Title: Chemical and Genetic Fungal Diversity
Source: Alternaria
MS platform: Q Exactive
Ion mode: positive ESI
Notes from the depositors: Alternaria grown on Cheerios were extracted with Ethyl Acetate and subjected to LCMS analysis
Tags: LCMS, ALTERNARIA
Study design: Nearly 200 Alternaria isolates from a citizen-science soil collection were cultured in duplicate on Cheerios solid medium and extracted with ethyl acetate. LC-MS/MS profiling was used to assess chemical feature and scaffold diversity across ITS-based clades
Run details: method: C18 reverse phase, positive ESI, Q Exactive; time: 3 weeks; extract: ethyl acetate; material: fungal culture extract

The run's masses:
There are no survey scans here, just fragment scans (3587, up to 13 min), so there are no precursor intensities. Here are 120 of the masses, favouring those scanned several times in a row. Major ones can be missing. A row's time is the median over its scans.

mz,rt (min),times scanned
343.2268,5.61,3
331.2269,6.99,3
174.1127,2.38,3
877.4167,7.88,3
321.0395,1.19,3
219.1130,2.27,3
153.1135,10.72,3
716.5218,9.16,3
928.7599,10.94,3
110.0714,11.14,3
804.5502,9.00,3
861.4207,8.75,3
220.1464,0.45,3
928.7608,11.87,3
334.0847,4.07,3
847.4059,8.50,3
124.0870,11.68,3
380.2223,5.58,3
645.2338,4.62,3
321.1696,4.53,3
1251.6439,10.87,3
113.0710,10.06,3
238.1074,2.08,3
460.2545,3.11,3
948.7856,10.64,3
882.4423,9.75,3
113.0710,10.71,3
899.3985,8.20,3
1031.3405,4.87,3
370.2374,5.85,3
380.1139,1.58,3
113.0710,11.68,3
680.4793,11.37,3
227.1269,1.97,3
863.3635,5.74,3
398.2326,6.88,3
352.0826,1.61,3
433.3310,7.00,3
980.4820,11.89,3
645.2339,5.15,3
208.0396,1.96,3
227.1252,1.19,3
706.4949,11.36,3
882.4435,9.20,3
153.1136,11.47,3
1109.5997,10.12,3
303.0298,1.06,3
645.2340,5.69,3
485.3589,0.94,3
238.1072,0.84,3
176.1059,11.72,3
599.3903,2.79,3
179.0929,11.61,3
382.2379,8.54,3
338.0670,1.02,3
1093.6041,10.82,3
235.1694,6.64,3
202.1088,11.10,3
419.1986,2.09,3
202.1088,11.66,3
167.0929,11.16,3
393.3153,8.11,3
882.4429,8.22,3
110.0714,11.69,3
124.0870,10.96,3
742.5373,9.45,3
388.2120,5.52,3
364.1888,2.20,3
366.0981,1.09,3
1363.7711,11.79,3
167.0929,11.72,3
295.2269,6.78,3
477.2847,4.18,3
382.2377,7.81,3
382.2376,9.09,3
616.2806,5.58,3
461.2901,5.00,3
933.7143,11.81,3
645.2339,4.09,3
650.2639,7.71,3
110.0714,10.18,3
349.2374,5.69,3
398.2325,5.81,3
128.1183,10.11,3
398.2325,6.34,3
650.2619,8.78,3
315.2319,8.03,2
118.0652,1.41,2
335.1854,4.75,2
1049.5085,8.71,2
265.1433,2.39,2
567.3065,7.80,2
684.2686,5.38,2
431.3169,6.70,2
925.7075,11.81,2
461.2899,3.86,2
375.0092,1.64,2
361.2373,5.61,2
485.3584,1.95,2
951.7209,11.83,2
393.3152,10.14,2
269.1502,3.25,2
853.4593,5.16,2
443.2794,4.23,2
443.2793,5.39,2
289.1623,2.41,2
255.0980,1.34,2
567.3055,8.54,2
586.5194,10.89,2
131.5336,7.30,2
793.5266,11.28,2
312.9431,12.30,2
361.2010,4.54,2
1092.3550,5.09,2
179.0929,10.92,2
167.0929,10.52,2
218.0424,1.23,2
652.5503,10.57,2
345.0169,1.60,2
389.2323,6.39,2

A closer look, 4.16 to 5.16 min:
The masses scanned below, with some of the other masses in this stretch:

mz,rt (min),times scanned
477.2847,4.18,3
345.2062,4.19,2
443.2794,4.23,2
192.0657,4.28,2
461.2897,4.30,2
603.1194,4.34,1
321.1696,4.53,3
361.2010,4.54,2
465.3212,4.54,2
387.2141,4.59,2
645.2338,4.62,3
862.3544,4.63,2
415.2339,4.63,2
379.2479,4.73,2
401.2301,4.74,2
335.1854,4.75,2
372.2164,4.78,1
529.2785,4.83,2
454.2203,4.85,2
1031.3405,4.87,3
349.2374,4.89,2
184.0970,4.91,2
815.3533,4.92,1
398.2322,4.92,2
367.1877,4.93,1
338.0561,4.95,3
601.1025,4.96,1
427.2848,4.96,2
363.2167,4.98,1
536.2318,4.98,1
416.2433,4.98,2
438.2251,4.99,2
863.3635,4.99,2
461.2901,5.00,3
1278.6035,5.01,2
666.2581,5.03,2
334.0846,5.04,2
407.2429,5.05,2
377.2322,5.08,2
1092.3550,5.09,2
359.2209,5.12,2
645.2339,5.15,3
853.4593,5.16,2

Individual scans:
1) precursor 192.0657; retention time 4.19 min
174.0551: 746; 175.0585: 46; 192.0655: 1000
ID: Composition C10H10NO3+; not identified further. Estimated probability 1.00.
Peaks: 174.0551 C10H8NO2+ | 192.0655 C10H10NO3+ (precursor)

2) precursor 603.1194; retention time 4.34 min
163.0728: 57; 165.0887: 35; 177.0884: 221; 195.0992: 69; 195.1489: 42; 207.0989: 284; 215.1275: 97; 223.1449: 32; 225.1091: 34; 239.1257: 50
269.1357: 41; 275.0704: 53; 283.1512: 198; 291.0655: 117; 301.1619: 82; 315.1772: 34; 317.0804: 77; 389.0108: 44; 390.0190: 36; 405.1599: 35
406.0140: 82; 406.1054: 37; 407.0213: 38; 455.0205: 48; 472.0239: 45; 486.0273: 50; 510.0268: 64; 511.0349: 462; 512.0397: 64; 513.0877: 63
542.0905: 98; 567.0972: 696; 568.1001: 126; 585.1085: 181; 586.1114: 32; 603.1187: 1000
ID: Best formula C19H20F2N10O9S as [M+H]+; not identified further.
Peaks: 163.0728 C6H7N6+ | 177.0884 C7H9N6+ | 195.1489 C11H19N2O+ | 472.0239 C13H8F2N9O7S+ | 486.0273 C15H10F2N7O8S+ | 510.0268 C17H10F2N7O8S+ | 511.0349 C17H11F2N7O8S+• | 567.0972 C19H17F2N10O7S+ | 585.1085 C19H19F2N10O8S+ | 603.1187 C19H21F2N10O9S+ (precursor)

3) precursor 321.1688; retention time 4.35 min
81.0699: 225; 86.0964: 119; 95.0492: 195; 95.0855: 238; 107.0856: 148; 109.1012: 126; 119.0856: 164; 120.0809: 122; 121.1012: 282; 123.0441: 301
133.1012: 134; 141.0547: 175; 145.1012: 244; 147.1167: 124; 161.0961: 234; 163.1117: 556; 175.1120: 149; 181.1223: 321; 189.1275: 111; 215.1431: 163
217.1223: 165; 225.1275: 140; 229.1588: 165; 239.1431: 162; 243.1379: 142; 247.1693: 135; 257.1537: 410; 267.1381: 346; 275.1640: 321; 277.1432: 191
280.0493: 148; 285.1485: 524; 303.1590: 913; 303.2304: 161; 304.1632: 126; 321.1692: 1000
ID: C18H25O5+ fits the precursor's mass; [M+H]+ of C18H24O5. Structure not assigned.
Peaks: 81.0699 C6H9+ | 95.0492 C6H7O+ | 95.0855 C7H11+ | 107.0856 C8H11+ | 109.1012 C8H13+ | 119.0856 C9H11+ | 121.1012 C9H13+ | 123.0441 C7H7O2+ | 133.1012 C10H13+ | 141.0547 C7H9O3+ | 145.1012 C11H13+ | 147.1167 C11H15+ | 161.0961 C11H13O+ | 163.1117 C11H15O+ | 175.1120 C12H15O+ | 181.1223 C11H17O2+ | 189.1275 C13H17O+ | 215.1431 C15H19O+ | 217.1223 C14H17O2+ | 225.1275 C16H17O+ | 229.1588 C16H21O+ | 239.1431 C17H19O+ | 243.1379 C16H19O2+ | 247.1693 C16H23O2+ | 257.1537 C17H21O2+ | 267.1381 C18H19O2+ | 275.1640 C17H23O3+ | 277.1432 C16H21O4+ | 285.1485 C18H21O3+ | 303.1590 C18H23O4+ | 321.1692 C18H25O5+ (precursor)

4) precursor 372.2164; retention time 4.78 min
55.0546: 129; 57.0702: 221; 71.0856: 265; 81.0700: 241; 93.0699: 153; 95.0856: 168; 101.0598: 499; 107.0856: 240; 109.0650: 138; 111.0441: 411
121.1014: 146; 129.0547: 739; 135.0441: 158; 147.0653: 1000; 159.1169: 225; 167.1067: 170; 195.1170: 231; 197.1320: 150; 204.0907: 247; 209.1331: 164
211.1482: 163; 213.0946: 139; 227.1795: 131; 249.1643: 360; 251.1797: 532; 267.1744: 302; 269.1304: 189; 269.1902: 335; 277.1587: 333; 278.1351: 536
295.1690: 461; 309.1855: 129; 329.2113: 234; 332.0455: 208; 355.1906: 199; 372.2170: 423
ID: Best ion formula, uncertain: C22H30NO4+. Estimated probability 0.76.
Peaks: 55.0546 C4H7+ | 57.0702 C4H9+ | 71.0856 C5H11+ | 81.0700 C6H9+ | 93.0699 C7H9+ | 95.0856 C7H11+ | 101.0598 C5H9O2+ | 107.0856 C8H11+ | 109.0650 C7H9O+ | 111.0441 C6H7O2+ | 121.1014 C9H13+ | 129.0547 C6H9O3+ | 135.0441 C8H7O2+ | 147.0653 C6H11O4+ | 159.1169 C12H15+ | 167.1067 C10H15O2+ | 195.1170 C15H15+ | 197.1320 C15H17+ | 209.1331 C16H17+ | 211.1482 C16H19+ | 227.1795 C17H23+ | 249.1643 C19H21+ | 251.1797 C19H23+ | 267.1744 C19H23O+ | 269.1902 C19H25O+ | 277.1587 C20H21O+ | 295.1690 C20H23O2+ | 309.1855 C21H25O2+ | 329.2113 C21H29O3+ | 355.1906 C22H27O4+ | 372.2170 C22H30NO4+ (precursor)

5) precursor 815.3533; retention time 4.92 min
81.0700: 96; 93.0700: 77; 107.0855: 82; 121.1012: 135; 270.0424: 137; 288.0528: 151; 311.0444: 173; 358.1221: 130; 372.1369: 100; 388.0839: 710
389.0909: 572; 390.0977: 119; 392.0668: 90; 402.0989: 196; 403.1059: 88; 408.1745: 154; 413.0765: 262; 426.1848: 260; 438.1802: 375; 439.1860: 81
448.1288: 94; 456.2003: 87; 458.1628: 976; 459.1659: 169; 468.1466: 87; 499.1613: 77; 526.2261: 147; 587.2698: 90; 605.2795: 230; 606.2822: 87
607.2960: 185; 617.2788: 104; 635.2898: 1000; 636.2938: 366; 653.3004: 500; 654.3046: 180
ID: Precursor loses C6H10O5 to 653.3004, C6H12O6 to 635.2898. Small ions: 121.1012 C9H13+, 107.0855 C8H11+, 93.0700 C7H9+, 81.0700 C6H9+.

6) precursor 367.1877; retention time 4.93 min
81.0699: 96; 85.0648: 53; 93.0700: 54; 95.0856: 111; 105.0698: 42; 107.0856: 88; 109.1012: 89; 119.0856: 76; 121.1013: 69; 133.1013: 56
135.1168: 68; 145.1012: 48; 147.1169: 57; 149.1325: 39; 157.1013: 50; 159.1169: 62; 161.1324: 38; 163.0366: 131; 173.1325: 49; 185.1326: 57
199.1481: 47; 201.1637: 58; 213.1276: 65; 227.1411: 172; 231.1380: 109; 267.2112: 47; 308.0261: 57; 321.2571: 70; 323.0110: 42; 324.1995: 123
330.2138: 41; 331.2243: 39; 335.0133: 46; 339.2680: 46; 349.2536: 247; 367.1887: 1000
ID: C21H28NaO4+; most likely C21H28O4 as [M+Na]+. No structure assigned. Estimated probability 0.94.
Peaks: 81.0699 C6H9+ | 85.0648 C5H9O+ | 93.0700 C7H9+ | 95.0856 C7H11+ | 105.0698 C8H9+ | 107.0856 C8H11+ | 109.1012 C8H13+ | 119.0856 C9H11+ | 121.1013 C9H13+ | 133.1013 C10H13+ | 135.1168 C10H15+ | 145.1012 C11H13+ | 147.1169 C11H15+ | 149.1325 C11H17+ | 157.1013 C12H13+ | 159.1169 C12H15+ | 161.1324 C12H17+ | 163.0366 C7H8NaO3+ | 173.1325 C13H17+ | 185.1326 C14H17+ | 199.1481 C15H19+ | 201.1637 C15H21+ | 213.1276 C15H17O+ | 227.1411 C14H20NaO+ | 231.1380 C15H19O2+ | 367.1887 C21H28NaO4+ (precursor)

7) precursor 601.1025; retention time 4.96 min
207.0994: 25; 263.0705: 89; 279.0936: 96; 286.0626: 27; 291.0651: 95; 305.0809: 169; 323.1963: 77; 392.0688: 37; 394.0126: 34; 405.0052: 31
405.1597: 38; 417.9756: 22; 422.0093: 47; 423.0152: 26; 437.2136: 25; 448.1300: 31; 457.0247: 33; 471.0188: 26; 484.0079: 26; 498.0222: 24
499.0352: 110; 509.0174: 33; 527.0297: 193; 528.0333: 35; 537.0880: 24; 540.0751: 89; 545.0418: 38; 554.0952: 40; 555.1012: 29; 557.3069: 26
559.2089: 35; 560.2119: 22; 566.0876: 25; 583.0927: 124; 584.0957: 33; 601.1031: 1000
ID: Precursor loses H2O to 583.0927, CH2O2 + H2O to 537.0880. Candidate ion formulas, none certain: C29H21N4O9S+ 0.25.

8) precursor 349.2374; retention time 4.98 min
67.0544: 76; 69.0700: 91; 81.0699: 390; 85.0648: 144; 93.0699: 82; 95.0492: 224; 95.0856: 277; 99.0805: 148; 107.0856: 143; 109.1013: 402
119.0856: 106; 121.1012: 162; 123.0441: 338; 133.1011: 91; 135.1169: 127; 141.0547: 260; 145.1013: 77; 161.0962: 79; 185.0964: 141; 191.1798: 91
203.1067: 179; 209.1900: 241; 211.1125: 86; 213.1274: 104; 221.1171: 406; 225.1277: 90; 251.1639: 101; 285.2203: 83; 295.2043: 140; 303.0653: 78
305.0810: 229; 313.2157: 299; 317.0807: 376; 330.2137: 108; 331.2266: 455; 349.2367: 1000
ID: Composition C21H33O4+; not identified further. Estimated probability 1.00.
Peaks: 67.0544 C5H7+ | 69.0700 C5H9+ | 81.0699 C6H9+ | 85.0648 C5H9O+ | 93.0699 C7H9+ | 95.0492 C6H7O+ | 95.0856 C7H11+ | 99.0805 C6H11O+ | 107.0856 C8H11+ | 109.1013 C8H13+ | 119.0856 C9H11+ | 121.1012 C9H13+ | 123.0441 C7H7O2+ | 133.1011 C10H13+ | 135.1169 C10H15+ | 141.0547 C7H9O3+ | 145.1013 C11H13+ | 161.0962 C11H13O+ | 185.0964 C13H13O+ | 191.1798 C14H23+ | 203.1067 C13H15O2+ | 209.1900 C14H25O+ | 221.1171 C13H17O3+ | 251.1639 C15H23O3+ | 313.2157 C21H29O2+ | 331.2266 C21H31O3+ | 349.2367 C21H33O4+ (precursor)

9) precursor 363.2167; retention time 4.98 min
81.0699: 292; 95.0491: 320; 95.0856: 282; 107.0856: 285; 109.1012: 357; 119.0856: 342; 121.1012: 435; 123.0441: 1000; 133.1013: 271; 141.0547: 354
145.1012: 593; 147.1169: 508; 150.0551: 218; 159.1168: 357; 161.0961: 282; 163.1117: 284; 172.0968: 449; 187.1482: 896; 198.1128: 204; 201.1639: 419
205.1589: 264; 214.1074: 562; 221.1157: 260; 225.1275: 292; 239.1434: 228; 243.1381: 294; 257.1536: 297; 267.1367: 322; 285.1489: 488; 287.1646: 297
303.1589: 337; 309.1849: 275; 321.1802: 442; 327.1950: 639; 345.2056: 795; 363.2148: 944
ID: C21H31O5+; most likely C21H30O5 as [M+H]+. No structure assigned. Estimated probability 0.85.
Peaks: 81.0699 C6H9+ | 95.0491 C6H7O+ | 95.0856 C7H11+ | 107.0856 C8H11+ | 109.1012 C8H13+ | 119.0856 C9H11+ | 121.1012 C9H13+ | 123.0441 C7H7O2+ | 133.1013 C10H13+ | 141.0547 C7H9O3+ | 145.1012 C11H13+ | 147.1169 C11H15+ | 159.1168 C12H15+ | 161.0961 C11H13O+ | 163.1117 C11H15O+ | 187.1482 C14H19+ | 201.1639 C15H21+ | 205.1589 C14H21O+ | 243.1381 C16H19O2+ | 257.1536 C17H21O2+ | 285.1489 C18H21O3+ | 287.1646 C18H23O3+ | 303.1589 C18H23O4+ | 309.1849 C21H25O2+ | 327.1950 C21H27O3+ | 345.2056 C21H29O4+ | 363.2148 C21H31O5+ (precursor)

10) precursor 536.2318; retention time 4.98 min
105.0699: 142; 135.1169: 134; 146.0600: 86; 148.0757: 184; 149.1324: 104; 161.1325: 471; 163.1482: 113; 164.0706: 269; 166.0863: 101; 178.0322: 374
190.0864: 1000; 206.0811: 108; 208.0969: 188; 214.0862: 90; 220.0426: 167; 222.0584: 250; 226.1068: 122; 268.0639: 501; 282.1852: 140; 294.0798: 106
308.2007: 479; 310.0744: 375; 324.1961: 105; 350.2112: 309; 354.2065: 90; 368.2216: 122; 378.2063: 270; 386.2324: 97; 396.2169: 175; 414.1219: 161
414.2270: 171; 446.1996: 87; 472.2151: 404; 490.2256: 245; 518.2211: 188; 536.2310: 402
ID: Best ion formula, uncertain: C27H38NO8S+. Estimated probability 0.77.
Peaks: 105.0699 C8H9+ | 135.1169 C10H15+ | 146.0600 C9H8NO+ | 148.0757 C9H10NO+ | 149.1324 C11H17+ | 161.1325 C12H17+ | 163.1482 C12H19+ | 164.0706 C9H10NO2+ | 166.0863 C9H12NO2+ | 178.0322 C9H8NOS+ | 190.0864 C11H12NO2+ | 206.0811 C11H12NO3+ | 208.0969 C11H14NO3+ | 214.0862 C13H12NO2+ | 220.0426 C11H10NO2S+ | 222.0584 C11H12NO2S+ | 226.1068 C11H16NO4+ | 268.0639 C12H14NO4S+ | 282.1852 C19H24NO+ | 294.0798 C14H16NO4S+ | 308.2007 C21H26NO+ | 310.0744 C14H16NO5S+ | 324.1961 C21H26NO2+ | 350.2112 C23H28NO2+ | 354.2065 C22H28NO3+ | 368.2216 C23H30NO3+ | 378.2063 C24H28NO3+ | 386.2324 C23H32NO4+ | 396.2169 C24H30NO4+ | 414.1219 C18H24NO8S+ | 414.2270 C24H32NO5+ | 446.1996 C24H32NO5S+ | 472.2151 C26H34NO5S+ | 490.2256 C26H36NO6S+ | 518.2211 C27H36NO7S+ | 536.2310 C27H38NO8S+ (precursor)

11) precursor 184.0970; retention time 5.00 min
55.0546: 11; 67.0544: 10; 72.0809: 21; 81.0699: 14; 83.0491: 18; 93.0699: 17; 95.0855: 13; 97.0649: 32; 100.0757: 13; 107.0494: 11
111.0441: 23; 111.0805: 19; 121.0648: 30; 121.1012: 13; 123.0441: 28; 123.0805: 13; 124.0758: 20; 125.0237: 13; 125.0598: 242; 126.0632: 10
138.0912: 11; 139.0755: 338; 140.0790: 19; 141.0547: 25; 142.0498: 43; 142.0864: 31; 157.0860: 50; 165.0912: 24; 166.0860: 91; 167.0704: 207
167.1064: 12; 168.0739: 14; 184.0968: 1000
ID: C9H14NO3+; most likely C9H13NO3 as [M+H]+. No structure assigned. Estimated probability 0.92.
Structure candidates for C9H13NO3 [M+H]+, most likely first: 15% 3-Aipta, CC(=O)C1=C(O)C(C(C)C)NC1=O | 85% something else
Peaks: 72.0809 C4H10N+ | 81.0699 C6H9+ | 83.0491 C5H7O+ | 93.0699 C7H9+ | 97.0649 C6H9O+ | 111.0441 C6H7O2+ | 111.0805 C7H11O+ | 121.0648 C8H9O+ | 123.0441 C7H7O2+ | 124.0758 C7H10NO+ | 125.0598 C7H9O2+ | 139.0755 C8H11O2+ | 141.0547 C7H9O3+ | 142.0498 C6H8NO3+ | 142.0864 C7H12NO2+ | 157.0860 C8H13O3+ | 166.0860 C9H12NO2+ | 167.0704 C9H11O3+ | 184.0968 C9H14NO3+ (precursor)

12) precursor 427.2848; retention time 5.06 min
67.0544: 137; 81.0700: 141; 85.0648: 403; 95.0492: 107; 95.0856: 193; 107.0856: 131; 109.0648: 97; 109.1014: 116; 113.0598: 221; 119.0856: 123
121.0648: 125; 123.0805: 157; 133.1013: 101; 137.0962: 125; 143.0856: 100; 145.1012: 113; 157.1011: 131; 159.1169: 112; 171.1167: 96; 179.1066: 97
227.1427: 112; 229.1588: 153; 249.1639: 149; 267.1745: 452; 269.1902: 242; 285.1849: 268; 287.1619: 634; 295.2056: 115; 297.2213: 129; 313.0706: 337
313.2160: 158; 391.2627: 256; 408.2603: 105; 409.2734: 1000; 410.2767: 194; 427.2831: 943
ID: Composition C27H39O4+; not identified further. Estimated probability 0.99. Likely class: Steroids and steroid derivatives.
Peaks: 67.0544 C5H7+ | 81.0700 C6H9+ | 85.0648 C5H9O+ | 95.0492 C6H7O+ | 95.0856 C7H11+ | 107.0856 C8H11+ | 109.0648 C7H9O+ | 109.1014 C8H13+ | 113.0598 C6H9O2+ | 119.0856 C9H11+ | 121.0648 C8H9O+ | 123.0805 C8H11O+ | 133.1013 C10H13+ | 137.0962 C9H13O+ | 143.0856 C11H11+ | 145.1012 C11H13+ | 157.1011 C12H13+ | 159.1169 C12H15+ | 171.1167 C13H15+ | 179.1066 C11H15O2+ | 227.1427 C16H19O+ | 229.1588 C16H21O+ | 249.1639 C19H21+ | 267.1745 C19H23O+ | 269.1902 C19H25O+ | 285.1849 C19H25O2+ | 295.2056 C21H27O+ | 297.2213 C21H29O+ | 313.2160 C21H29O2+ | 391.2627 C27H35O2+ | 409.2734 C27H37O3+ | 427.2831 C27H39O4+ (precursor)

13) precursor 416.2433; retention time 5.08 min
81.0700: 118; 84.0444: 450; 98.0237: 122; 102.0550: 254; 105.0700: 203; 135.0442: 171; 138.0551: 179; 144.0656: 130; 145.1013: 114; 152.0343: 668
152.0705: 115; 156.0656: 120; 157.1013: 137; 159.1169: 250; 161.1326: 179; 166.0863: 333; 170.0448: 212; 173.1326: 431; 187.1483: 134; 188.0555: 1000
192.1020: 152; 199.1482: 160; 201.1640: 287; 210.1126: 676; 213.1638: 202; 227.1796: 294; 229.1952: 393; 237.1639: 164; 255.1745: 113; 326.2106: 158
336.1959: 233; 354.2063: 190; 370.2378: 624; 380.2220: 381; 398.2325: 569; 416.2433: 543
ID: Composition C24H34NO5+; not identified further. Estimated probability 1.00.
Peaks: 81.0700 C6H9+ | 84.0444 C4H6NO+ | 98.0237 C4H4NO2+ | 102.0550 C4H8NO2+ | 105.0700 C8H9+ | 135.0442 C8H7O2+ | 138.0551 C7H8NO2+ | 144.0656 C6H10NO3+ | 145.1013 C11H13+ | 152.0343 C7H6NO3+ | 152.0705 C8H10NO2+ | 156.0656 C7H10NO3+ | 157.1013 C12H13+ | 159.1169 C12H15+ | 161.1326 C12H17+ | 166.0863 C9H12NO2+ | 170.0448 C7H8NO4+ | 173.1326 C13H17+ | 187.1483 C14H19+ | 188.0555 C7H10NO5+ | 192.1020 C11H14NO2+ | 199.1482 C15H19+ | 201.1640 C15H21+ | 210.1126 C11H16NO3+ | 213.1638 C16H21+ | 227.1796 C17H23+ | 229.1952 C17H25+ | 237.1639 C18H21+ | 255.1745 C18H23O+ | 326.2106 C21H28NO2+ | 336.1959 C22H26NO2+ | 354.2063 C22H28NO3+ | 370.2378 C23H32NO3+ | 380.2220 C24H30NO3+ | 398.2325 C24H32NO4+ | 416.2433 C24H34NO5+ (precursor)

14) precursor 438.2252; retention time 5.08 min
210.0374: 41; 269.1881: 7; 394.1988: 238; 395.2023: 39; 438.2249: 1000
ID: C24H33NNaO5+; most likely C24H33NO5 as [M+Na]+. No structure assigned. Estimated probability 0.96.
Peaks: 210.0374 C7H9NNaO5+ | 394.1988 C22H29NNaO4+ | 438.2249 C24H33NNaO5+ (precursor)

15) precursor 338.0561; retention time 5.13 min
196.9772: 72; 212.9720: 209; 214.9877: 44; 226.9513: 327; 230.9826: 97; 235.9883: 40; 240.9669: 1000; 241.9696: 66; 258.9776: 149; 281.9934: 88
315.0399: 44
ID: Reads as inorganic or metal-containing ion. Estimated probability 0.80.

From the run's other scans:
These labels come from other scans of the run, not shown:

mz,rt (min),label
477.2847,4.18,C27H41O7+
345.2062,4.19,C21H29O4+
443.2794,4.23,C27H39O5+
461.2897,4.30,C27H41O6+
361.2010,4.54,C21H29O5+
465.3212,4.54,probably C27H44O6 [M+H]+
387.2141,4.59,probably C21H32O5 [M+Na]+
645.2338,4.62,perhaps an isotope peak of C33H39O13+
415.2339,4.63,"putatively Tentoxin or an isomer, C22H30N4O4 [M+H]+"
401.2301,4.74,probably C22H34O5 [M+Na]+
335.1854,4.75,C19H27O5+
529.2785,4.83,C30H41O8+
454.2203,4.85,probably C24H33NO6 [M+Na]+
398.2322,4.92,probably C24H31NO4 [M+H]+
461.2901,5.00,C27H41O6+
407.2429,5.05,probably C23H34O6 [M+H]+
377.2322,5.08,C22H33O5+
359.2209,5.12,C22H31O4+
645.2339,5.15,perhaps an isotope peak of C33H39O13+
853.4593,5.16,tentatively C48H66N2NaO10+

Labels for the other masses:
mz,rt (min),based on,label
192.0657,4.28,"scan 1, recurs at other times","C10H10NO3+ (perhaps background, or a peak's tail)"
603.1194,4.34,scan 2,probably C19H20F2N10O9S [M+H]+
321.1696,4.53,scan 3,probably C18H24O5 [M+H]+
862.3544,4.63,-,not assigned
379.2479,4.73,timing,probably [M+H]+ of the molecule that gives 401.2301 (C22H34O5)
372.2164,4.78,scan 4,tentatively C22H30NO4+
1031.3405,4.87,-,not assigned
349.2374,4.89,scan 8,C21H33O4+
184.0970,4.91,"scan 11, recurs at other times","probably C9H13NO3 [M+H]+ (perhaps background, or a peak's tail)"
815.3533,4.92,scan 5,not assigned
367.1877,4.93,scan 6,probably C21H28O4 [M+Na]+
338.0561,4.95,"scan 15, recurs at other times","probably an inorganic or metal-containing ion (perhaps background, or a peak's tail)"
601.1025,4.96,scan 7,not assigned
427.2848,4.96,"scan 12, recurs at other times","C27H39O4+ (perhaps background, or a peak's tail)"
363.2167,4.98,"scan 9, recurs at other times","probably C21H30O5 [M+H]+ (perhaps background, or a peak's tail)"
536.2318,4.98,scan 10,tentatively C27H38NO8S+
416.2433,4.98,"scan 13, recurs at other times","C24H34NO5+ (perhaps background, or a peak's tail)"
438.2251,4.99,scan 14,probably C24H33NO5 [M+Na]+
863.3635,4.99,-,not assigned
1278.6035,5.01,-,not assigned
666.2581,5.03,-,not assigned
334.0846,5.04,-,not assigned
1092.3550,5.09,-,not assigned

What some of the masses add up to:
- At 4.74 min, 2 masses probably come from one molecule, C22H34O5: 401.2301 [M+Na]+ and 379.2479 [M+H]+.